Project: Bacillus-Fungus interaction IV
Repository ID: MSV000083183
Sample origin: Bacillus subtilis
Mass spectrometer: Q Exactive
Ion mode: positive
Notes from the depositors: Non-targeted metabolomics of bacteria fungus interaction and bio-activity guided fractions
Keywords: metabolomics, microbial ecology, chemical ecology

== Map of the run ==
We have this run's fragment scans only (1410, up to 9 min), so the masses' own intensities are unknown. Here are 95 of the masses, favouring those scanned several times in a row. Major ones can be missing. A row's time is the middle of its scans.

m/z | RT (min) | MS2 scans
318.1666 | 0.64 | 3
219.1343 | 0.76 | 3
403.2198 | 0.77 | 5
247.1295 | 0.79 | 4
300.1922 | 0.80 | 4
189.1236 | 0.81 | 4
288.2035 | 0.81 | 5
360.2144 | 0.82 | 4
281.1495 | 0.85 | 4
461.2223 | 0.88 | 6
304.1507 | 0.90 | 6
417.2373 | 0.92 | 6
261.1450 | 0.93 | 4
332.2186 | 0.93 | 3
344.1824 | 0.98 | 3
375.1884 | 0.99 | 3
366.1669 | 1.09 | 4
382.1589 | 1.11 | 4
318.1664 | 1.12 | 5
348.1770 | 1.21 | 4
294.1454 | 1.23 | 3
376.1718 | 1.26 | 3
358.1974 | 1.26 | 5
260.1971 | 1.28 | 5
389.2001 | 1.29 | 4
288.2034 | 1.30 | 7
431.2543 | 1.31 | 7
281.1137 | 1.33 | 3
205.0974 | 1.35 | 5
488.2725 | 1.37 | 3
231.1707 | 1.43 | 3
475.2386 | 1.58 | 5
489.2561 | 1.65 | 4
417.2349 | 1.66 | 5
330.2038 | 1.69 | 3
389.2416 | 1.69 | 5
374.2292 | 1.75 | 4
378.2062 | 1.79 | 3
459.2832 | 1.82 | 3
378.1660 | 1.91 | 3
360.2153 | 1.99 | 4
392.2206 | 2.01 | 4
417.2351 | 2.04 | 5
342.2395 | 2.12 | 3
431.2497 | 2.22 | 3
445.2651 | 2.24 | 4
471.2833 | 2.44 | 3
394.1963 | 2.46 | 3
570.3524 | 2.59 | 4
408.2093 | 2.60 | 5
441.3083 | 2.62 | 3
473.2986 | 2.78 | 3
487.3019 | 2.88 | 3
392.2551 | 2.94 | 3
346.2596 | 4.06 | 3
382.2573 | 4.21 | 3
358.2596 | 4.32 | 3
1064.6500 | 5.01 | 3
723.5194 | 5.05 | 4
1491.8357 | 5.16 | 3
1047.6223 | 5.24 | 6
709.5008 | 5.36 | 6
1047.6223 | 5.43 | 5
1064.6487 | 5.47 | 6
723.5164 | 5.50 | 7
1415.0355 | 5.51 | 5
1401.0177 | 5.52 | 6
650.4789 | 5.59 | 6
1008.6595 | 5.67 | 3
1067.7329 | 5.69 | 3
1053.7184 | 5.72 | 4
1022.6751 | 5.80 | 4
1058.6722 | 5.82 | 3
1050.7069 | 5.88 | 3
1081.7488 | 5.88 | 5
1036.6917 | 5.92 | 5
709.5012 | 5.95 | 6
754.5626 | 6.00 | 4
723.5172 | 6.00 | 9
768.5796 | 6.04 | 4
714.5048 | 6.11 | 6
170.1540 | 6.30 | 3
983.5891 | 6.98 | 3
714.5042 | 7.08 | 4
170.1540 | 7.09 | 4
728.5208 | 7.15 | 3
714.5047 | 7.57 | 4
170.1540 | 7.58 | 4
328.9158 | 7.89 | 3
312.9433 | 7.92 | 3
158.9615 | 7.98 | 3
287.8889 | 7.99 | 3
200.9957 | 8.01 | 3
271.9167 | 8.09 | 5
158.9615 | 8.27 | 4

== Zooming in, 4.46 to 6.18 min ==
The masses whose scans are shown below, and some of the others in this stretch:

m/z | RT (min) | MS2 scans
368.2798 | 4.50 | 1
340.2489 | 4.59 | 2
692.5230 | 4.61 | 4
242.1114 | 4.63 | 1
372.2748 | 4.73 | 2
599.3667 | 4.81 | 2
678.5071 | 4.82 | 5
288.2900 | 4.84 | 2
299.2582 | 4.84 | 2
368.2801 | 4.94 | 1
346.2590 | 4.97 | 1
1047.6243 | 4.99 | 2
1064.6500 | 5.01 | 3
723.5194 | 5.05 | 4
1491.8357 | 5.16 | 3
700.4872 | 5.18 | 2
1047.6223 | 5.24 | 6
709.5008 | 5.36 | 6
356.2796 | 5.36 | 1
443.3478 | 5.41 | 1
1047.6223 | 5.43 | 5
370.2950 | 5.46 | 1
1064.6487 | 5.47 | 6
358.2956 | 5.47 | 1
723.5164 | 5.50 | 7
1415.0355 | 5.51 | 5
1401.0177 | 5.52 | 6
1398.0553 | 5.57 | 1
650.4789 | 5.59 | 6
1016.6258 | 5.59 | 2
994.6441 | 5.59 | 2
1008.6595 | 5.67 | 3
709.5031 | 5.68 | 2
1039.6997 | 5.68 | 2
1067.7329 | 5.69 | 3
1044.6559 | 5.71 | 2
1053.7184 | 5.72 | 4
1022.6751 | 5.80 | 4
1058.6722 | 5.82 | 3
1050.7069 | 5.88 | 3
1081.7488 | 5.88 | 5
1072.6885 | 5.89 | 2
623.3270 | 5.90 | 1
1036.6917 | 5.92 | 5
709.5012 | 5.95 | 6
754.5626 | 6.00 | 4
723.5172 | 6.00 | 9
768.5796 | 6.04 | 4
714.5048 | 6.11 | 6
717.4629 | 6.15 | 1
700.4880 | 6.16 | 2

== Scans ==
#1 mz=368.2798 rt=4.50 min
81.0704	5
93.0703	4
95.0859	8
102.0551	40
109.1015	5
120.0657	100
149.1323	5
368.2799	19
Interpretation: The ion is C21H38NO4+. Likely class: Carboxylic acids and derivatives.
Peak formulas, by exact mass:
81.0704 C6H9+
95.0859 C7H11+
102.0551 C4H8NO2+
109.1015 C8H13+
120.0657 C4H10NO3+
149.1323 C11H17+
368.2799 C21H38NO4+ precursor

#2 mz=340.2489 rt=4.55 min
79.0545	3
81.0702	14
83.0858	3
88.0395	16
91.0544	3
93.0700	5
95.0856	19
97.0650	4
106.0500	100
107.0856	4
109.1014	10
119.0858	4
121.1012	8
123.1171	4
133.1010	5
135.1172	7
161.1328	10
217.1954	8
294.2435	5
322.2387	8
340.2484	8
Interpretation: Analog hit: FA 22:2 amide of serine | [M+H]+ | delta -84.0939 | -C6H12. So [M+H]+ of C19H33NO4. Suggests C6H12 fewer (shorter chain).
Peak formulas, by exact mass:
79.0545 C6H7+
81.0702 C6H9+
83.0858 C6H11+
88.0395 C3H6NO2+
91.0544 C7H7+
93.0700 C7H9+
95.0856 C7H11+
106.0500 C3H8NO3+
107.0856 C8H11+
109.1014 C8H13+
119.0858 C9H11+
121.1012 C9H13+
123.1171 C9H15+
133.1010 C10H13+
135.1172 C10H15+
161.1328 C12H17+
217.1954 C16H25+
322.2387 C19H32NO3+
340.2484 C19H34NO4+ precursor

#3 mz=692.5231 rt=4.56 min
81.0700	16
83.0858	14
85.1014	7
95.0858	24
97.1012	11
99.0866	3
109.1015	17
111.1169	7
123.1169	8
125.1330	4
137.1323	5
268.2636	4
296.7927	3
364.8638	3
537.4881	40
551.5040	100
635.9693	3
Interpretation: phosphatidylethanolamine; PE 32:0; C37H74NO8P; [M+H]+.
Peak formulas, by exact mass:
81.0700 C6H9+
83.0858 C6H11+
85.1014 C6H13+
95.0858 C7H11+
97.1012 C7H13+
109.1015 C8H13+
111.1169 C8H15+
123.1169 C9H15+
137.1323 C10H17+
537.4881 C34H65O4+
551.5040 C35H67O4+

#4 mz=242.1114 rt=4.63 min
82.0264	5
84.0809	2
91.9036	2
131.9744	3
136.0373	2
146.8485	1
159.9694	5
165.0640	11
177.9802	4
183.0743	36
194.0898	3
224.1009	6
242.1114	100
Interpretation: C8H17N3NaO4+; most likely C8H17N3O4 as [M+Na]+. No structure assigned.
Peak formulas, by exact mass:
82.0264 C2H5NNaO+
84.0809 C5H10N+
136.0373 C5H7NNaO2+
165.0640 C6H10N2NaO2+
183.0743 C6H12N2NaO3+
194.0898 C7H13N3NaO2+
224.1009 C8H15N3NaO3+
242.1114 C8H17N3NaO4+ precursor

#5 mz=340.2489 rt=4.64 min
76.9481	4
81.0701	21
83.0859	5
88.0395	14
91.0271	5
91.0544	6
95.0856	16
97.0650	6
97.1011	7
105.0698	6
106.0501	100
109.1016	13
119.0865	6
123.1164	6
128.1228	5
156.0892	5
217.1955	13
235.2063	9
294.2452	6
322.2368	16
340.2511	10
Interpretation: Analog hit: FA 18:1 amide of serine | [M+H]+ | delta -30.0470 | -C2H6. So [M+H]+ of C19H33NO4. The scaffold is a hypothesis.
Peak formulas, by exact mass:
81.0701 C6H9+
83.0859 C6H11+
88.0395 C3H6NO2+
91.0544 C7H7+
95.0856 C7H11+
97.0650 C6H9O+
97.1011 C7H13+
105.0698 C8H9+
106.0501 C3H8NO3+
109.1016 C8H13+
119.0865 C9H11+
123.1164 C9H15+
217.1955 C16H25+
235.2063 C16H27O+
322.2368 C19H32NO3+
340.2511 C19H34NO4+ precursor

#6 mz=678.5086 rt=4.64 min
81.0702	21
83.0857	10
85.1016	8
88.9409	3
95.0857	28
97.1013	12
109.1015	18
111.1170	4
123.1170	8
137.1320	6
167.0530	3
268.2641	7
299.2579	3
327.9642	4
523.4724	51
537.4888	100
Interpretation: Level 3: PE 31:0 | C36H72NO8P | [M+H]+. Only the total of carbons and double bonds is known.
Peak formulas, by exact mass:
81.0702 C6H9+
83.0857 C6H11+
85.1016 C6H13+
95.0857 C7H11+
97.1013 C7H13+
109.1015 C8H13+
111.1170 C8H15+
123.1170 C9H15+
137.1320 C10H17+
268.2641 C17H34NO+
523.4724 C33H63O4+
537.4888 C34H65O4+

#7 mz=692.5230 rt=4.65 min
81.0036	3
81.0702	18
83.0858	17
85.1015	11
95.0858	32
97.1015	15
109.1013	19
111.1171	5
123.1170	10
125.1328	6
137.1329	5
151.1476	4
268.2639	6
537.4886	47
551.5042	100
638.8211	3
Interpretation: Lipid: PE 32:0 (C37H74NO8P, [M+H]+).
Peak formulas, by exact mass:
81.0702 C6H9+
83.0858 C6H11+
85.1015 C6H13+
95.0858 C7H11+
97.1015 C7H13+
109.1013 C8H13+
111.1171 C8H15+
123.1170 C9H15+
125.1328 C9H17+
137.1329 C10H17+
268.2639 C17H34NO+
537.4886 C34H65O4+
551.5042 C35H67O4+

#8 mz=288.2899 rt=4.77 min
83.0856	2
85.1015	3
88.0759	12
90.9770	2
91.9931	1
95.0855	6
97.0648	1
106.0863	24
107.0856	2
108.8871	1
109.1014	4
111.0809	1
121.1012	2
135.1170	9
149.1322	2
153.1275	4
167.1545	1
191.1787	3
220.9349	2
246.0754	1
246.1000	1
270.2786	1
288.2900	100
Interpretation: The ion is C17H38NO2+. Likely class: Fatty Acyls.
Peak formulas, by exact mass:
83.0856 C6H11+
85.1015 C6H13+
95.0855 C7H11+
97.0648 C6H9O+
107.0856 C8H11+
109.1014 C8H13+
111.0809 C7H11O+
121.1012 C9H13+
135.1170 C10H15+
149.1322 C11H17+
153.1275 C10H17O+
270.2786 C17H36NO+
288.2900 C17H38NO2+ precursor

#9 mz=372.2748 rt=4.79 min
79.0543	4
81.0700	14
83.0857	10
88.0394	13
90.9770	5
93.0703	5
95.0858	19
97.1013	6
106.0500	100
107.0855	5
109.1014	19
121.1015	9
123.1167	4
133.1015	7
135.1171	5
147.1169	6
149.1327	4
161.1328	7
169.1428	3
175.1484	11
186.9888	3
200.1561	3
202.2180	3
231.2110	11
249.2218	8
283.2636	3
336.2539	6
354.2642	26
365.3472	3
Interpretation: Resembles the [M+H]+ spectrum of FA 15:1 amide of serine (m/z 328.2482); the precursor differs by +C2H4O. Ion C20H38NO5+, neutral C20H37NO5. Treat the relationship as a lead only.
Peak formulas, by exact mass:
79.0543 C6H7+
81.0700 C6H9+
83.0857 C6H11+
88.0394 C3H6NO2+
93.0703 C7H9+
95.0858 C7H11+
97.1013 C7H13+
106.0500 C3H8NO3+
107.0855 C8H11+
109.1014 C8H13+
121.1015 C9H13+
123.1167 C9H15+
135.1171 C10H15+
149.1327 C11H17+
249.2218 C17H29O+
354.2642 C20H36NO4+

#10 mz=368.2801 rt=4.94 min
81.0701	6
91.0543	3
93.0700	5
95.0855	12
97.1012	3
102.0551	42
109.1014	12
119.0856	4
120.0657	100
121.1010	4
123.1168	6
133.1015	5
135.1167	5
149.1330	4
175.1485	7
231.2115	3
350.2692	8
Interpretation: The ion is C21H38NO4+. Likely class: Carboxylic acids and derivatives.
Peak formulas, by exact mass:
81.0701 C6H9+
93.0700 C7H9+
95.0855 C7H11+
102.0551 C4H8NO2+
109.1014 C8H13+
120.0657 C4H10NO3+
121.1010 C9H13+
123.1168 C9H15+
133.1015 C10H13+
135.1167 C10H15+
149.1330 C11H17+
175.1485 C13H19+
350.2692 C21H36NO3+

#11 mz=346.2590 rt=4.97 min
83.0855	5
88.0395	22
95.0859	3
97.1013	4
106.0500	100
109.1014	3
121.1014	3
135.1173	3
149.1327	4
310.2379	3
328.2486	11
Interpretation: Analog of FA 15:1 amide of serine; mass difference +18.0106, +H2O. That gives C18H36NO5+. Probably water added: a hydrated form, or a less dehydrated ion of the same compound; the site is not known. Treat the relationship as a lead only.
Peak formulas, by exact mass:
83.0855 C6H11+
88.0395 C3H6NO2+
95.0859 C7H11+
97.1013 C7H13+
106.0500 C3H8NO3+
109.1014 C8H13+
121.1014 C9H13+
135.1173 C10H15+
149.1327 C11H17+
310.2379 C18H32NO3+
328.2486 C18H34NO4+

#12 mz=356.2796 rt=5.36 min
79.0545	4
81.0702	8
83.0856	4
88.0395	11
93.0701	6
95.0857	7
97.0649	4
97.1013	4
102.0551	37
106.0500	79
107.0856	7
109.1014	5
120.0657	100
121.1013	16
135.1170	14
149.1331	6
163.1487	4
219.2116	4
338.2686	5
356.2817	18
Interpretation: Lipid FA 17:1 amide of serine (C20H37NO4, [M+H]+); chains and positions are not fixed.
Peak formulas, by exact mass:
79.0545 C6H7+
81.0702 C6H9+
83.0856 C6H11+
88.0395 C3H6NO2+
93.0701 C7H9+
95.0857 C7H11+
97.0649 C6H9O+
97.1013 C7H13+
102.0551 C4H8NO2+
106.0500 C3H8NO3+
107.0856 C8H11+
109.1014 C8H13+
120.0657 C4H10NO3+
121.1013 C9H13+
135.1170 C10H15+
149.1331 C11H17+
219.2116 C16H27+
338.2686 C20H36NO3+
356.2817 C20H38NO4+ precursor

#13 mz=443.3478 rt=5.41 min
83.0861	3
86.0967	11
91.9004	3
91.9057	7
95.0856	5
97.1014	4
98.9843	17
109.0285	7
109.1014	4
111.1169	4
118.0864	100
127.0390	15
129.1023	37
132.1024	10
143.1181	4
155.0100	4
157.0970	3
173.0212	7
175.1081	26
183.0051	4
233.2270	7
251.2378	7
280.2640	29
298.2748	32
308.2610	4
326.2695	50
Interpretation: C24H47N2O5+; most likely C24H46N2O5 as [M+H]+. No structure assigned. Likely class: Carboxylic acids and derivatives.
Ranked candidates for C24H46N2O5 [M+H]+:
CCCCCCCCCCCCCCC(O)CC(=O)NCC(=O)NC(C(=O)O)C(C)C (in silico) (0.22)
other (0.78)
Peak formulas, by exact mass:
86.0967 C5H12N+
95.0856 C7H11+
109.0285 C6H5O2+
118.0864 C5H12NO2+
127.0390 C6H7O3+
129.1023 C6H13N2O+
132.1024 C6H14NO2+
143.1181 C7H15N2O+
175.1081 C7H15N2O3+
233.2270 C17H29+
251.2378 C17H31O+
280.2640 C18H34NO+
298.2748 C18H36NO2+
326.2695 C19H36NO3+

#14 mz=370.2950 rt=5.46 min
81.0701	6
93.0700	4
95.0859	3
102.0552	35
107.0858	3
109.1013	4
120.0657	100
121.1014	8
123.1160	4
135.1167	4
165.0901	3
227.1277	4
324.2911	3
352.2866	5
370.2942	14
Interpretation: The ion is C21H40NO4+. Likely class: Carboxylic acids and derivatives.
Peak formulas, by exact mass:
81.0701 C6H9+
93.0700 C7H9+
102.0552 C4H8NO2+
120.0657 C4H10NO3+
121.1014 C9H13+
135.1167 C10H15+
227.1277 C12H19O4+
352.2866 C21H38NO3+
370.2942 C21H40NO4+ precursor

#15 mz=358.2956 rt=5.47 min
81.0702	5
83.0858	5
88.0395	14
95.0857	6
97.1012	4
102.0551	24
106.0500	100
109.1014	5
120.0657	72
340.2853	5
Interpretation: The ion is C20H40NO4+.
Peak formulas, by exact mass:
81.0702 C6H9+
83.0858 C6H11+
88.0395 C3H6NO2+
95.0857 C7H11+
102.0551 C4H8NO2+
106.0500 C3H8NO3+
109.1014 C8H13+
120.0657 C4H10NO3+
340.2853 C20H38NO3+

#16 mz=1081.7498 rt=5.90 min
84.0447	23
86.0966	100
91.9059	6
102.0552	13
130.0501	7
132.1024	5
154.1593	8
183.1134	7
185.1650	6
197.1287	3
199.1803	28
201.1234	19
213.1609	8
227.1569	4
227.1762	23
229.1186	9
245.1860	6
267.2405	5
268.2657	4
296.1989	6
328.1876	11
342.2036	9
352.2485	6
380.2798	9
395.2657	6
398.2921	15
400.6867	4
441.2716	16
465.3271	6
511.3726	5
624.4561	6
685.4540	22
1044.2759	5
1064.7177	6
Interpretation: C55H101N8O13+; most likely C55H97N7O13 as [M+NH4]+. No structure assigned.
Ranked candidates for C55H97N7O13 [M+NH4]+:
CC(C)CCCCCCCCCCCC1CC(=O)NC(CCC(=O)O)C(=O)NC(CC(C)C)C(=O)NC(CC(C)C)C(=O)NC(C(C)C)C(=O)NC(CC(=O)O)C(=O)NC(CC(C)C)C(=O)NC(CC(C)C)C(=O)O1 (in silico) (0.07)
CCC(C)C1NC(=O)C(CC(C)C)NC(=O)C(CC(=O)O)NC(=O)C(C(C)C)NC(=O)C(CC(C)C)NC(=O)C(CC(C)C)NC(=O)C(CCC(=O)O)NC(=O)CC(CCCCCCCCCCCC(C)C)OC1=O (in silico) (0.04)
other (0.89)
Peak formulas, by exact mass:
84.0447 C4H6NO+
86.0966 C5H12N+
102.0552 C4H8NO2+
130.0501 C5H8NO3+
132.1024 C6H14NO2+
154.1593 C10H20N+
183.1134 C9H15N2O2+
185.1650 C10H21N2O+
199.1803 C11H23N2O+
201.1234 C9H17N2O3+
213.1609 C11H21N2O2+
227.1762 C12H23N2O2+
229.1186 C10H17N2O4+
245.1860 C12H25N2O3+

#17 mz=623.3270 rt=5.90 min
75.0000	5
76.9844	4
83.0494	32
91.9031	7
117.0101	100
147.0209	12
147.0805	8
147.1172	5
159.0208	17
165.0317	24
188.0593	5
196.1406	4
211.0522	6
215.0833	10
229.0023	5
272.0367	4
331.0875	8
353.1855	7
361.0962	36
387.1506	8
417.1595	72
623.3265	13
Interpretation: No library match. Tentative formulas, best first: C33H53O7P2+, score 0.42. Fragments with one fitting formula: 83.0494 C5H7O+.

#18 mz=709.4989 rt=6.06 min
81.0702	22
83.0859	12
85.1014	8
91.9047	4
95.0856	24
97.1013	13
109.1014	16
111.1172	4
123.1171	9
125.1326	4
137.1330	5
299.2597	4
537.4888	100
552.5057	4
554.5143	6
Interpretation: C37H74O10P+; most likely C37H73O10P as [M+H]+. No structure assigned. Likely class: Glycerophospholipids.
Peak formulas, by exact mass:
81.0702 C6H9+
83.0859 C6H11+
85.1014 C6H13+
95.0856 C7H11+
97.1013 C7H13+
109.1014 C8H13+
111.1172 C8H15+
123.1171 C9H15+
137.1330 C10H17+
299.2597 C18H35O3+
537.4888 C34H65O4+

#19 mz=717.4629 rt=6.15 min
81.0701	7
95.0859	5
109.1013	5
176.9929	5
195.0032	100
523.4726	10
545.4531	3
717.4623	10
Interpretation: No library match. No confident formula. Fragments with one fitting formula: 109.1013 C8H13+, 95.0859 C7H11+, 81.0701 C6H9+.

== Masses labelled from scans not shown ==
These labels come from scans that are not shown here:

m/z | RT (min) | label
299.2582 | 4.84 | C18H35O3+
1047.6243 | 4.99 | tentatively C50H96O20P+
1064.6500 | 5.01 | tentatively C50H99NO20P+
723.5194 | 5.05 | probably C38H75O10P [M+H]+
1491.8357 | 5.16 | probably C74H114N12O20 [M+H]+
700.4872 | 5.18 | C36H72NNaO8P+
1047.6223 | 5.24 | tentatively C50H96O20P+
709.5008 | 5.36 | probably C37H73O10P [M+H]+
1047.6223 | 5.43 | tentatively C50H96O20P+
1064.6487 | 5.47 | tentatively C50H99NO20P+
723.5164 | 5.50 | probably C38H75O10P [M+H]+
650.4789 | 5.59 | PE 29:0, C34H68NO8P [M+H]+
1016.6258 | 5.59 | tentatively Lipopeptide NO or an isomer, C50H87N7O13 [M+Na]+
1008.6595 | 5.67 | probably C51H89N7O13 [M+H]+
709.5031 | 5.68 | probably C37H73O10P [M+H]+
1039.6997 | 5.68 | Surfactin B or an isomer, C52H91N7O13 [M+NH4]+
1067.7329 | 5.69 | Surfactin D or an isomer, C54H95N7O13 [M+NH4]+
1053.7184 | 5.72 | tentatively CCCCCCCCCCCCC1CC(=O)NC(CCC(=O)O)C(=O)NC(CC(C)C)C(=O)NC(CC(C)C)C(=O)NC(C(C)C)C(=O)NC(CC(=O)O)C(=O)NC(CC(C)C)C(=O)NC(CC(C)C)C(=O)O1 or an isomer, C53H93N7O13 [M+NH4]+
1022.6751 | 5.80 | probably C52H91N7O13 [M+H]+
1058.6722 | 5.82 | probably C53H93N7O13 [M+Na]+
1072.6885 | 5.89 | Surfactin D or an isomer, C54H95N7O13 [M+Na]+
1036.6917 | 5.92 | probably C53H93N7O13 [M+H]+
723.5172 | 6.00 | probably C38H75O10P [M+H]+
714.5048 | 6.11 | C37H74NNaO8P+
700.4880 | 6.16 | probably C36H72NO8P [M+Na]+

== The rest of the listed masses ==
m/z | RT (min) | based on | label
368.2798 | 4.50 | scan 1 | C21H38NO4+
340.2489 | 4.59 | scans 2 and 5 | probably C19H33NO4 [M+H]+
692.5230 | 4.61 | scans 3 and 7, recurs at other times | PE 32:0, C37H74NO8P [M+H]+ (perhaps background, or a peak's tail)
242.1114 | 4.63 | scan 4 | probably C8H17N3O4 [M+Na]+
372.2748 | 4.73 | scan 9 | probably C20H37NO5 [M+H]+
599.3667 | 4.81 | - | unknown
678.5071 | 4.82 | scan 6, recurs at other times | PE 31:0, C36H72NO8P [M+H]+ (perhaps background, or a peak's tail)
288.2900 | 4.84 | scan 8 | C17H38NO2+
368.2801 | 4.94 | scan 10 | C21H38NO4+
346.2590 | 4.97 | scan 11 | C18H36NO5+
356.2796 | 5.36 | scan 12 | FA 17:1 amide of serine, C20H37NO4 [M+H]+
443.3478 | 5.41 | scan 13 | probably C24H46N2O5 [M+H]+
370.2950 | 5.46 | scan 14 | C21H40NO4+
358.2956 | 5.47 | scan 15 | C20H40NO4+
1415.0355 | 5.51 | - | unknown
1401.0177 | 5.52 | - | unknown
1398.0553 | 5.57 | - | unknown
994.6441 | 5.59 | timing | probably [M+H]+ of the molecule that gives 1016.6258 (tentatively Lipopeptide NO or an isomer)
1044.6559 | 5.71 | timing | probably [M+Na]+ of the molecule that gives 1039.6997 (Surfactin B or an isomer)
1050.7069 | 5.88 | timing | probably [M+H]+ of the molecule that gives 1072.6885 (Surfactin D or an isomer)
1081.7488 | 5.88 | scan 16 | probably C55H97N7O13 [M+NH4]+
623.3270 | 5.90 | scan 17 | unknown
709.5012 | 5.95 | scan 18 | probably C37H73O10P [M+H]+
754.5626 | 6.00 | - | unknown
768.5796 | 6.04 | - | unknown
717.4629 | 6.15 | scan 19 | unknown

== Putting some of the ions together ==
- At 5.59 min, 2 masses probably come from one molecule, tentatively Lipopeptide NO or an isomer (C50H87N7O13): 1016.6258 [M+Na]+ and 994.6441 [M+H]+.
- At 5.68 min, 2 masses probably come from one molecule, Surfactin B or an isomer (C52H91N7O13): 1039.6997 [M+NH4]+ and 1044.6559 [M+Na]+.
- At 5.89 min, 2 masses probably come from one molecule, Surfactin D or an isomer (C54H95N7O13): 1072.6885 [M+Na]+ and 1050.7069 [M+H]+.